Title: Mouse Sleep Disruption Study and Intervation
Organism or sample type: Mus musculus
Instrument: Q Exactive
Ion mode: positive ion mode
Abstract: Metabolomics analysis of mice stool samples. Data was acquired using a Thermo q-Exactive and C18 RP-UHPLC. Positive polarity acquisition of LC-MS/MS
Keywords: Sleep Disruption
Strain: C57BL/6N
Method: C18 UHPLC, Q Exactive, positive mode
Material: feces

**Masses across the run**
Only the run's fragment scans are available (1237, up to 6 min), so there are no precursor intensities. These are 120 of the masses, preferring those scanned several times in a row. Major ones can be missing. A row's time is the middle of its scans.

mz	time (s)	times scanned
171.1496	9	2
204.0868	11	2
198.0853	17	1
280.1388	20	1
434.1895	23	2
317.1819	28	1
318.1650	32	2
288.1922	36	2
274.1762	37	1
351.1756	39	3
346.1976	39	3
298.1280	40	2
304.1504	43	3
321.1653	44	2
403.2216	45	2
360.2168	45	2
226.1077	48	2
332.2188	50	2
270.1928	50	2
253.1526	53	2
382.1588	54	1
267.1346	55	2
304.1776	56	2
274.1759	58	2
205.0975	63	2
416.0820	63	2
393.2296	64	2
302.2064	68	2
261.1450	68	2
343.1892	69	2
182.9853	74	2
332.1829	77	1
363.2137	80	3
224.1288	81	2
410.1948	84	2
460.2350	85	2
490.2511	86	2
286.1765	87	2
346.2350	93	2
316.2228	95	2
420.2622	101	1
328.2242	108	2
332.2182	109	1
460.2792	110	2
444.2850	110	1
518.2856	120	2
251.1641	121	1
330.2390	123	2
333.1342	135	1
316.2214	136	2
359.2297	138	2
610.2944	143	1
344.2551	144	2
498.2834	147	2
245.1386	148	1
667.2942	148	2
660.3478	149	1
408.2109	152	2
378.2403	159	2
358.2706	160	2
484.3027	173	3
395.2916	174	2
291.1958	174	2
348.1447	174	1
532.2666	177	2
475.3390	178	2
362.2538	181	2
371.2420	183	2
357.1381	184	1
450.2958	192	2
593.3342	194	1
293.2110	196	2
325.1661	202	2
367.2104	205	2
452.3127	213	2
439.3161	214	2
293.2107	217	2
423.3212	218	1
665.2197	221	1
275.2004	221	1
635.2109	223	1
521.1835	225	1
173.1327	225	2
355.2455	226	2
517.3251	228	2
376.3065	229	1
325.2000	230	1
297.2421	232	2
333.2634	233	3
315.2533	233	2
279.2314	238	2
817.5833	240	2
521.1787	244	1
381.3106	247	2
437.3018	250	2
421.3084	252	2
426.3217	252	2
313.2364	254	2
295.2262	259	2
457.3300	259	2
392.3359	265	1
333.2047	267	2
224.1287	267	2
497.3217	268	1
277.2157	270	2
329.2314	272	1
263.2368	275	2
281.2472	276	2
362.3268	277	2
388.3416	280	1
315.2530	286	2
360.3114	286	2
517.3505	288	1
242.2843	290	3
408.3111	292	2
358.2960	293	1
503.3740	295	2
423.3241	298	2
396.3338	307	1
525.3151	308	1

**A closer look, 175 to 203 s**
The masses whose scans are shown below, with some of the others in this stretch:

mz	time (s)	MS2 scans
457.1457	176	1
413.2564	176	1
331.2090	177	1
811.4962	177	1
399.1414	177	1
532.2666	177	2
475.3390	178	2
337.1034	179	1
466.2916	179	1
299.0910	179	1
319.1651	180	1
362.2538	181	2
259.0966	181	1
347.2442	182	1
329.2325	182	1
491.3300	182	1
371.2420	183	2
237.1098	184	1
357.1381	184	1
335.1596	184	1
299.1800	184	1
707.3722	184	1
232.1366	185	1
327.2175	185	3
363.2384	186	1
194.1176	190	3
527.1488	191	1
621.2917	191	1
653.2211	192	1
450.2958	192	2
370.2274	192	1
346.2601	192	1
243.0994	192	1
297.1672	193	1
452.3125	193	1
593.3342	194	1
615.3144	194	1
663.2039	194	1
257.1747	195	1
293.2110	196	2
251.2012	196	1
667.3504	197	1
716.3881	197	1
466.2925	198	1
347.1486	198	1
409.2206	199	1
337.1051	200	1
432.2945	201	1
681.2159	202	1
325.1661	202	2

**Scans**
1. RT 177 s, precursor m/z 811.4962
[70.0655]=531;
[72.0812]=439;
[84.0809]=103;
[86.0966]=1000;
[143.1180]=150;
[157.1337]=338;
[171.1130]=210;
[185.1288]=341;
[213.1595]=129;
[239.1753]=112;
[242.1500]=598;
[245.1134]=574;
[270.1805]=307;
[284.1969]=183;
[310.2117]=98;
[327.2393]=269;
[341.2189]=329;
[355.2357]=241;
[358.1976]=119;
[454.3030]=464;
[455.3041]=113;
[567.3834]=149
Likely formula C38H66N8O11 ([M+H]+, ion C38H67N8O11+). Confidence 0.92.
Assigned peaks:
70.0655: C4H8N+
72.0812: C4H10N+
84.0809: C5H10N+
86.0966: C5H12N+
143.1180: C7H15N2O+
157.1337: C8H17N2O+
171.1130: C8H15N2O2+
185.1288: C9H17N2O2+
213.1595: C11H21N2O2+
239.1753: C13H23N2O2+
242.1500: C11H20N3O3+
245.1134: C10H17N2O5+
284.1969: C14H26N3O3+
327.2393: C16H31N4O3+

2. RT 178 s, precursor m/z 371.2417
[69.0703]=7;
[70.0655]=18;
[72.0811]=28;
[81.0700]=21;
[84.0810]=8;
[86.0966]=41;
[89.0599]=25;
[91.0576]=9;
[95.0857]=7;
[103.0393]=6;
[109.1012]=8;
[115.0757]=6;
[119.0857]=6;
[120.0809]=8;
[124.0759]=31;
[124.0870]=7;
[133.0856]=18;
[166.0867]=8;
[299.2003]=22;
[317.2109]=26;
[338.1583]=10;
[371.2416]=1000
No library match. Formula: undetermined. Mass differences fit 3 H2O to 317.2109. By mass alone: 120.0809 C8H10N+, 119.0857 C9H11+, 115.0757 C6H11O2+, 109.1012 C8H13+, 103.0393 C4H7O3+, 95.0857 C7H11+, 89.0599 C4H9O2+, 86.0966 C5H12N+, 84.0810 C5H10N+, 81.0700 C6H9+, 72.0811 C4H10N+, 70.0655 C4H8N+, 69.0703 C5H9+. Commonly read as 120.0809 (phenylalanine immonium), 89.0599 (polyethylene glycol unit), 86.0966 (leucine or isoleucine immonium), though other structures fit.

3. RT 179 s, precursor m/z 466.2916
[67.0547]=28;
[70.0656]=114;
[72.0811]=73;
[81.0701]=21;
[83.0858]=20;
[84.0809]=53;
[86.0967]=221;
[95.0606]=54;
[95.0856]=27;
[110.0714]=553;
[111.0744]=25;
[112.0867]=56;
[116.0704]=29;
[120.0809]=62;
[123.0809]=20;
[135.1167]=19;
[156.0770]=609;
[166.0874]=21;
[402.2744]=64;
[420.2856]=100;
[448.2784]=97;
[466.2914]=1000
Ion formula probably C24H40N3O6+. Confidence 0.53.
Assigned peaks:
67.0547: C5H7+
70.0656: C4H8N+
72.0811: C4H10N+
84.0809: C5H10N+
86.0967: C5H12N+
95.0606: C5H7N2+
95.0856: C7H11+
110.0714: C5H8N3+
112.0867: C5H10N3+
116.0704: C5H10NO2+
120.0809: C8H10N+
156.0770: C6H10N3O2+
402.2744: C23H36N3O3+ (CH2O2 + H2O lost)
420.2856: C23H38N3O4+ (CH2O2 lost)
466.2914: C24H40N3O6+ precursor

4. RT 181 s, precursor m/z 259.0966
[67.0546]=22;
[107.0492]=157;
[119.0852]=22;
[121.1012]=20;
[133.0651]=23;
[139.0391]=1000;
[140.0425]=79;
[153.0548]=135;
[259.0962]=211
Likely formula C15H14O4 ([M+H]+, ion C15H15O4+). Confidence 0.90.
Structure candidates for C15H14O4 [M+H]+, most likely first:
Apigeniflavan, Oc1ccc(C2CCc3c(O)cc(O)cc3O2)cc1: 0.13
5'-Hydroxyequol, Oc1ccc(C2COc3cc(O)cc(O)c3C2)cc1: 0.11
other: 0.76
Assigned peaks:
107.0492: C7H7O+ (C8H8O3 lost)
139.0391: C7H7O3+ (C8H8O lost)
153.0548: C8H9O3+ (C7H6O lost)
259.0962: C15H15O4+ precursor

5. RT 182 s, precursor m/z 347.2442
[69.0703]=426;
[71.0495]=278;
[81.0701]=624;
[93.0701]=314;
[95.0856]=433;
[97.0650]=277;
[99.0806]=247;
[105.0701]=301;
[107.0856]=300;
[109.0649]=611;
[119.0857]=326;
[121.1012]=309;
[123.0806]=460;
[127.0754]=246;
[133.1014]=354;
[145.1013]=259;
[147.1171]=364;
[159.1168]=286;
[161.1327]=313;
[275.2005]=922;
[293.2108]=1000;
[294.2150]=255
Likely formula C18H34O6 ([M+H]+, ion C18H35O6+). Confidence 0.97. Likely class: Fatty Acyls.
Assigned peaks:
69.0703: C5H9+
71.0495: C4H7O+
81.0701: C6H9+
93.0701: C7H9+
95.0856: C7H11+
97.0650: C6H9O+
99.0806: C6H11O+
105.0701: C8H9+
107.0856: C8H11+
109.0649: C7H9O+
119.0857: C9H11+
121.1012: C9H13+
123.0806: C8H11O+
127.0754: C7H11O2+
133.1014: C10H13+
145.1013: C11H13+
147.1171: C11H15+
159.1168: C12H15+
161.1327: C12H17+
275.2005: C18H27O2+
293.2108: C18H29O3+ (3 H2O lost)

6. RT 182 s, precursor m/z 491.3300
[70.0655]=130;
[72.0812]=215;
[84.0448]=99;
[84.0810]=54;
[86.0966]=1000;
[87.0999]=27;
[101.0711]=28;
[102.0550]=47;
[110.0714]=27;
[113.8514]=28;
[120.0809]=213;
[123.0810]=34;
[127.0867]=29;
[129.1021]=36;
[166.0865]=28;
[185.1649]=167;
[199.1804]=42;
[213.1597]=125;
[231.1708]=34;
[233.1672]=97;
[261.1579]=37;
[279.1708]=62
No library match. Formula: undetermined. By mass alone: 120.0809 C8H10N+, 86.0966 C5H12N+, 84.0810 C5H10N+, 84.0448 C4H6NO+, 72.0812 C4H10N+, 70.0655 C4H8N+. Commonly read as 120.0809 (phenylalanine immonium), 86.0966 (leucine or isoleucine immonium), though other structures fit.

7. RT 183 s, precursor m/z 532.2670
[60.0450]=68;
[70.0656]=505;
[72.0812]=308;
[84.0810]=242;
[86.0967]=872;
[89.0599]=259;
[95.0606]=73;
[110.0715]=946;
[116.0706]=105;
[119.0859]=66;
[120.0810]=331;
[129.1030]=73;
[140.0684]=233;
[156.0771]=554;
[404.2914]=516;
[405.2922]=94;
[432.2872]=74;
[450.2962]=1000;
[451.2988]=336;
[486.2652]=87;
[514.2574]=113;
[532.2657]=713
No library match. Tentative formulas, best first: C28H42N3O3S2+, score 0.57. Top candidate: [M+H]+ of C28H41N3O3S2. Under C28H42N3O3S2+: peaks explained: 514.2574 C28H40N3O2S2+, 450.2962 C28H40N3S+, 404.2914 C23H38N3O3+, 156.0771 C6H10N3O2+, 129.1030 C6H13N2O+, 120.0810 C8H10N+, 119.0859 C9H11+, 116.0706 C5H10NO2+, 110.0715 C5H8N3+, 95.0606 C5H7N2+, 86.0967 C5H12N+, 84.0810 C5H10N+, 72.0812 C4H10N+, 70.0656 C4H8N+, 60.0450 C2H6NO+. Mass differences fit H2O to 514.2574.

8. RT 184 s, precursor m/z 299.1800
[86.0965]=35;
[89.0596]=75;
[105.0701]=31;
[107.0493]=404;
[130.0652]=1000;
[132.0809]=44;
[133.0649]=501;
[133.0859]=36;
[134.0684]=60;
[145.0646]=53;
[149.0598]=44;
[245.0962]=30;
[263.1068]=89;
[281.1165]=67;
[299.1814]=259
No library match. Formula: undetermined. By mass alone: 89.0596 C4H9O2+.

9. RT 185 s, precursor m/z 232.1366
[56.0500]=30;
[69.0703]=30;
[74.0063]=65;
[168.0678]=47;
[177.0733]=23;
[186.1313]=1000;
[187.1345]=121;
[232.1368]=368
Likely formula C11H21NO2S ([M+H]+, ion C11H22NO2S+). Confidence 0.98. Likely class: Carboxylic acids and derivatives.
Structure candidates for C11H21NO2S [M+H]+, most likely first:
2-heptyl-1,3-thiazolidine-4-carboxylic acid, CCCCCCCC1NC(C(=O)O)CS1: 0.35
2-hexyl-1,3-thiazinane-4-carboxylic acid, CCCCCCC1NC(C(=O)O)CCS1: 0.03
other: 0.62
Assigned peaks:
74.0063: C2H4NS+ (C9H18O2 lost)
186.1313: C10H20NS+ (CH2O2 lost)
232.1368: C11H22NO2S+ precursor

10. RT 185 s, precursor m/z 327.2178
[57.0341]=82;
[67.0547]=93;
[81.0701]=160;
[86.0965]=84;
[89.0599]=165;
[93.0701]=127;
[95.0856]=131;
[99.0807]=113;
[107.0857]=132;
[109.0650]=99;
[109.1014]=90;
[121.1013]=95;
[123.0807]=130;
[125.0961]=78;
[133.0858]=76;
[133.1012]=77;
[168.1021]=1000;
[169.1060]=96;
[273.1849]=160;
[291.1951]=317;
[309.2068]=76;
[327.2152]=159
Likely formula C18H30O5 ([M+H]+, ion C18H31O5+). This scan alone may not settle the call. Confidence 0.70.
Assigned peaks:
57.0341: C3H5O+
67.0547: C5H7+
81.0701: C6H9+
93.0701: C7H9+
95.0856: C7H11+
99.0807: C6H11O+
107.0857: C8H11+
109.0650: C7H9O+
109.1014: C8H13+
121.1013: C9H13+
123.0807: C8H11O+
125.0961: C8H13O+
133.1012: C10H13+ (C8H18O5 lost)
273.1849: C18H25O2+ (3 H2O lost)
291.1951: C18H27O3+ (2 H2O lost)
309.2068: C18H29O4+ (H2O lost)
327.2152: C18H31O5+ precursor

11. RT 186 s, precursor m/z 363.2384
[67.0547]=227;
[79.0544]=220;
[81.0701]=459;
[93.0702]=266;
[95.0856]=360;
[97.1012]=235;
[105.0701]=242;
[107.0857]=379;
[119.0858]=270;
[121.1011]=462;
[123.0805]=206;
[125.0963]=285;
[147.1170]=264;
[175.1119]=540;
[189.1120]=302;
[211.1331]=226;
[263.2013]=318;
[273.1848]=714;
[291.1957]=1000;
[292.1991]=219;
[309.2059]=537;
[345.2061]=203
Likely formula C18H34O7 ([M+H]+, ion C18H35O7+). Confidence 0.97.
Assigned peaks:
67.0547: C5H7+
79.0544: C6H7+
81.0701: C6H9+
93.0702: C7H9+
95.0856: C7H11+
97.1012: C7H13+
105.0701: C8H9+
107.0857: C8H11+
119.0858: C9H11+
121.1011: C9H13+
123.0805: C8H11O+
125.0963: C8H13O+
147.1170: C11H15+
175.1119: C12H15O+
189.1120: C9H17O4+ (C9H18O3 lost)
263.2013: C17H27O2+
273.1848: C18H25O2+
291.1957: C18H27O3+
309.2059: C18H29O4+ (3 H2O lost)

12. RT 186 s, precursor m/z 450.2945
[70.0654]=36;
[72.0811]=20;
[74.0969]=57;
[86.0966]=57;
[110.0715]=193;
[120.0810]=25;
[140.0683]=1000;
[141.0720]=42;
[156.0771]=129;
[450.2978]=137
Ion formula probably C24H40N3O5+. This scan alone may not settle the call. Some main peaks are unassigned, so the spectrum may be mixed.

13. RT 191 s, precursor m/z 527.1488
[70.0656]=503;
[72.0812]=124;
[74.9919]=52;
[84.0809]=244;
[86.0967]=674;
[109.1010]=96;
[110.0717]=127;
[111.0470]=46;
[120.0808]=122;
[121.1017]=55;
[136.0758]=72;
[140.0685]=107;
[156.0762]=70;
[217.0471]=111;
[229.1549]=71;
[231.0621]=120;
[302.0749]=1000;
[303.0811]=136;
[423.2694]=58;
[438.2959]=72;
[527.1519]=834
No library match. Formula: undetermined. By mass alone: 156.0762 C6H10N3O2+, 121.1017 C9H13+, 120.0808 C8H10N+, 109.1010 C8H13+, 86.0967 C5H12N+, 84.0809 C5H10N+, 72.0812 C4H10N+, 70.0656 C4H8N+. Commonly read as 86.0967 (leucine or isoleucine immonium), 84.0809 (lysine or pipecolate immonium), 70.0656 (proline immonium), though other structures fit.

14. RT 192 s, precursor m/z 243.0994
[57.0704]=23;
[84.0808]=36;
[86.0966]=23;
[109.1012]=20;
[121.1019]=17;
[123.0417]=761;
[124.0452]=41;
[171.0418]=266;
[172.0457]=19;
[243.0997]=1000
Ion formula probably C13H16NaO3+. Confidence 0.80.
Assigned peaks:
123.0417: C5H8NaO2+ (C8H8O lost)
171.0418: C9H8NaO2+ (C4H8O lost)
243.0997: C13H16NaO3+ precursor

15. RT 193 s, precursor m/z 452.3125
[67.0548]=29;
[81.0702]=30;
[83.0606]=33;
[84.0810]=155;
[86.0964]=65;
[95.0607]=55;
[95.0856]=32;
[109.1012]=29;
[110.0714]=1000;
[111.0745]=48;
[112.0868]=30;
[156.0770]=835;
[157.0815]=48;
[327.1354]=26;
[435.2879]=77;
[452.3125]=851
Likely formula C24H41N3O5 ([M+H]+, ion C24H42N3O5+). This scan alone may not settle the call. Confidence 0.72.
Assigned peaks:
84.0810: C5H10N+
86.0964: C5H12N+
95.0607: C5H7N2+
110.0714: C5H8N3+
156.0770: C6H10N3O2+
435.2879: C24H39N2O5+ (NH3 lost)
452.3125: C24H42N3O5+ precursor

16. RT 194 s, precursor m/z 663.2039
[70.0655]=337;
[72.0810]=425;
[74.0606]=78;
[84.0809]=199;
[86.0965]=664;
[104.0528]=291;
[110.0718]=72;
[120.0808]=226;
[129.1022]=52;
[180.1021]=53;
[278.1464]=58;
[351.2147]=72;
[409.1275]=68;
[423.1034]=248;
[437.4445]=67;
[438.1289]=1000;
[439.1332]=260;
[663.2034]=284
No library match. Formula: undetermined. By mass alone: 120.0808 C8H10N+, 86.0965 C5H12N+, 84.0809 C5H10N+, 74.0606 C3H8NO+, 72.0810 C4H10N+, 70.0655 C4H8N+. Commonly read as 120.0808 (phenylalanine immonium), 86.0965 (leucine or isoleucine immonium), 84.0809 (lysine or pipecolate immonium), though other structures fit.

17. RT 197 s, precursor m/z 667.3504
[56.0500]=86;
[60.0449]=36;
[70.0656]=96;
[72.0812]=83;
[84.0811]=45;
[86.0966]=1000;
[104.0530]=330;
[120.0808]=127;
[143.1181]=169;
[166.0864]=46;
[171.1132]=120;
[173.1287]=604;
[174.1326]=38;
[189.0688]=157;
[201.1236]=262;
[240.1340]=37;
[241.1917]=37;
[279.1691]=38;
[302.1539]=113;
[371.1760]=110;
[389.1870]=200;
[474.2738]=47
Likely formula C31H50N6O8S ([M+H]+, ion C31H51N6O8S+). Confidence 0.81.
Assigned peaks:
56.0500: C3H6N+
70.0656: C4H8N+
72.0812: C4H10N+
84.0811: C5H10N+
86.0966: C5H12N+
104.0530: C4H10NS+
120.0808: C8H10N+
143.1181: C7H15N2O+
166.0864: C9H12NO2+
171.1132: C8H15N2O2+
173.1287: C8H17N2O2+
189.0688: C7H13N2O2S+
201.1236: C9H17N2O3+
389.1870: C16H29N4O5S+

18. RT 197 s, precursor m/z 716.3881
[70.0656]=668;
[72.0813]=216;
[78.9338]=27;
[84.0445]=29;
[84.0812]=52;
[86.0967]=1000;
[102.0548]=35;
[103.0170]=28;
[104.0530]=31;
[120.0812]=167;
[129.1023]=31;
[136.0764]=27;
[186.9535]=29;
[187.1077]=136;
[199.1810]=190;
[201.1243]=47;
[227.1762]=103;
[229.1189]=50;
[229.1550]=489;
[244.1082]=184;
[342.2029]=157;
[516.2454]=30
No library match. Formula: undetermined. By mass alone: 120.0812 C8H10N+, 86.0967 C5H12N+, 84.0812 C5H10N+, 72.0813 C4H10N+, 70.0656 C4H8N+. Commonly read as 120.0812 (phenylalanine immonium), 86.0967 (leucine or isoleucine immonium), 70.0656 (proline immonium), though other structures fit.

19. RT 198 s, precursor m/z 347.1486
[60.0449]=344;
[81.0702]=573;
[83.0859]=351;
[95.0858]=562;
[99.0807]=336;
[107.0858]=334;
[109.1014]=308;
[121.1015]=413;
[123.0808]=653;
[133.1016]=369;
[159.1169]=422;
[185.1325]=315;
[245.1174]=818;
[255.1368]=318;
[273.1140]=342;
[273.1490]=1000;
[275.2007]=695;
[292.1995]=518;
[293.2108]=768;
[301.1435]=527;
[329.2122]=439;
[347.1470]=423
Composition C19H23O6+; not identified further. Confidence 1.00.
Assigned peaks:
81.0702: C6H9+
83.0859: C6H11+
95.0858: C7H11+
99.0807: C6H11O+
107.0858: C8H11+
109.1014: C8H13+
121.1015: C9H13+
123.0808: C8H11O+
133.1016: C10H13+
159.1169: C12H15+ (C7H8O6 lost)
185.1325: C14H17+ (C5H6O6 lost)
245.1174: C15H17O3+ (C4H6O3 lost)
255.1368: C17H19O2+ (C2H4O4 lost)
273.1140: C16H17O4+ (C3H6O2 lost)
273.1490: C17H21O3+ (C2H2O3 lost)
301.1435: C18H21O4+ (CH2O2 lost)
347.1470: C19H23O6+ precursor

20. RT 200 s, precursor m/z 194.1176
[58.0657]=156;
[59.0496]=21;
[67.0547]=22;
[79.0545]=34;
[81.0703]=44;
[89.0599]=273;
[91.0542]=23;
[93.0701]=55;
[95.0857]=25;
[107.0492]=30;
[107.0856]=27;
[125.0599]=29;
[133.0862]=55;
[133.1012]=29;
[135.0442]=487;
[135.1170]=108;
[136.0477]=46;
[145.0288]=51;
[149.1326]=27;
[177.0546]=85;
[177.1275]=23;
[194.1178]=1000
Composition C11H16NO2+; not identified further. Confidence 1.00.
Structure candidates for C11H16NO2 [M]+, most likely first:
(4-carboxyphenyl)methyl-trimethylazanium, C[N+](C)(C)Cc1ccc(C(=O)O)cc1: 0.15
other: 0.85
Assigned peaks:
58.0657: C3H8N+ (C8H8O2 lost)
59.0496: C3H7O+ (C8H9NO lost)
67.0547: C5H7+ (C6H9NO2 lost)
79.0545: C6H7+ (C5H9NO2 lost)
81.0703: C6H9+ (C5H7NO2 lost)
91.0542: C7H7+ (C4H9NO2 lost)
93.0701: C7H9+ (C4H7NO2 lost)
95.0857: C7H11+ (C4H5NO2 lost)
107.0492: C7H7O+ (C4H9NO lost)
107.0856: C8H11+ (C3H5NO2 lost)
125.0599: C7H9O2+ (C4H7N lost)
133.1012: C10H13+ (CH3NO2 lost)
135.0442: C8H7O2+ (C3H9N lost)
135.1170: C10H15+ (CHNO2 lost)
194.1178: C11H16NO2+ precursor

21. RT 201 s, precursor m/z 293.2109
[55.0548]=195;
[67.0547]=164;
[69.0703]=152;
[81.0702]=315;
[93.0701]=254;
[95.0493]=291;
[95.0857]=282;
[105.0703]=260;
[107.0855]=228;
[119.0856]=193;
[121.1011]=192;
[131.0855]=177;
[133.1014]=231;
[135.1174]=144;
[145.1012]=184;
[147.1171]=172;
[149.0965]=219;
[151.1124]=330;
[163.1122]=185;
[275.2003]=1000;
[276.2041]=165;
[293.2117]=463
Composition C18H29O3+; not identified further. Confidence 1.00. Likely class: Fatty Acyls.
Assigned peaks:
55.0548: C4H7+
67.0547: C5H7+
69.0703: C5H9+
81.0702: C6H9+
93.0701: C7H9+
95.0493: C6H7O+ (C12H22O2 lost)
95.0857: C7H11+ (C11H18O3 lost)
105.0703: C8H9+ (C10H20O3 lost)
107.0855: C8H11+ (C10H18O3 lost)
119.0856: C9H11+ (C9H18O3 lost)
121.1011: C9H13+ (C9H16O3 lost)
131.0855: C10H11+ (C8H18O3 lost)
133.1014: C10H13+ (C8H16O3 lost)
135.1174: C10H15+ (C8H14O3 lost)
145.1012: C11H13+ (C7H16O3 lost)
147.1171: C11H15+ (C7H14O3 lost)
149.0965: C10H13O+ (C8H16O2 lost)
151.1124: C10H15O+ (C8H14O2 lost)
163.1122: C11H15O+ (C7H14O2 lost)
275.2003: C18H27O2+ (H2O lost)
293.2117: C18H29O3+ precursor

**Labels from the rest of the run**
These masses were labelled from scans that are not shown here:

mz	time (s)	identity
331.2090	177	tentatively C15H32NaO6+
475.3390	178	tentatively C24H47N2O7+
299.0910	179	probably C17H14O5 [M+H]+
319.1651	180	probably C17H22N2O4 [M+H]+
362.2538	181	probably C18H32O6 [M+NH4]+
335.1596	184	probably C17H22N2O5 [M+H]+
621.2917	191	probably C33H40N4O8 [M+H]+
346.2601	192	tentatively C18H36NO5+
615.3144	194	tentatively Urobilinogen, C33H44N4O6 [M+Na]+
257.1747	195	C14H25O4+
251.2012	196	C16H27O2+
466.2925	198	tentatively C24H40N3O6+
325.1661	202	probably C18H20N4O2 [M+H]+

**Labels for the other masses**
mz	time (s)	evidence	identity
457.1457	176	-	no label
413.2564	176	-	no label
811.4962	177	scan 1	probably C38H66N8O11 [M+H]+
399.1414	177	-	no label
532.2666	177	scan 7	no label
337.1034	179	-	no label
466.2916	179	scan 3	tentatively C24H40N3O6+
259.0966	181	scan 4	probably C15H14O4 [M+H]+
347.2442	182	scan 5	probably C18H34O6 [M+H]+
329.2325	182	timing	probably [M+H-H2O]+ of the molecule that gives 347.2442 (C18H34O6)
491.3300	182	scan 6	no label
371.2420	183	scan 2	no label
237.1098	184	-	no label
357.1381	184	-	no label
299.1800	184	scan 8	no label
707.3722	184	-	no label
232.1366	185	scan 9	probably C11H21NO2S [M+H]+
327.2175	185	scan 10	probably C18H30O5 [M+H]+
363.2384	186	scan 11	probably C18H34O7 [M+H]+
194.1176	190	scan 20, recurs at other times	C11H16NO2+ (perhaps background, or a peak's tail)
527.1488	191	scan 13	no label
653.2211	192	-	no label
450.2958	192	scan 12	tentatively C24H40N3O5+ (the spectrum may be mixed)
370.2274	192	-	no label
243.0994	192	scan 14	tentatively C13H16NaO3+
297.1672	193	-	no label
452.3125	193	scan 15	probably C24H41N3O5 [M+H]+
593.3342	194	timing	probably [M+H]+ of the molecule that gives 615.3144 (tentatively Urobilinogen)
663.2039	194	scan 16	no label
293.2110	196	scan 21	C18H29O3+
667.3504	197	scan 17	probably C31H50N6O8S [M+H]+
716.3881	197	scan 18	no label
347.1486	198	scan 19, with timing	C19H23O6+, though it may just be [M+Na]+ of the molecule that gives 325.1661 (C18H20N4O2)
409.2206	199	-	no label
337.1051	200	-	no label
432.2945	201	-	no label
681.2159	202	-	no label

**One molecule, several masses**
- At 182 s, 2 masses probably come from one molecule, C18H34O6: 347.2442 [M+H]+ and 329.2325 [M+H-H2O]+.
- At 194 s, 2 masses probably come from one molecule, tentatively Urobilinogen (C33H44N4O6): 615.3144 [M+Na]+ and 593.3342 [M+H]+.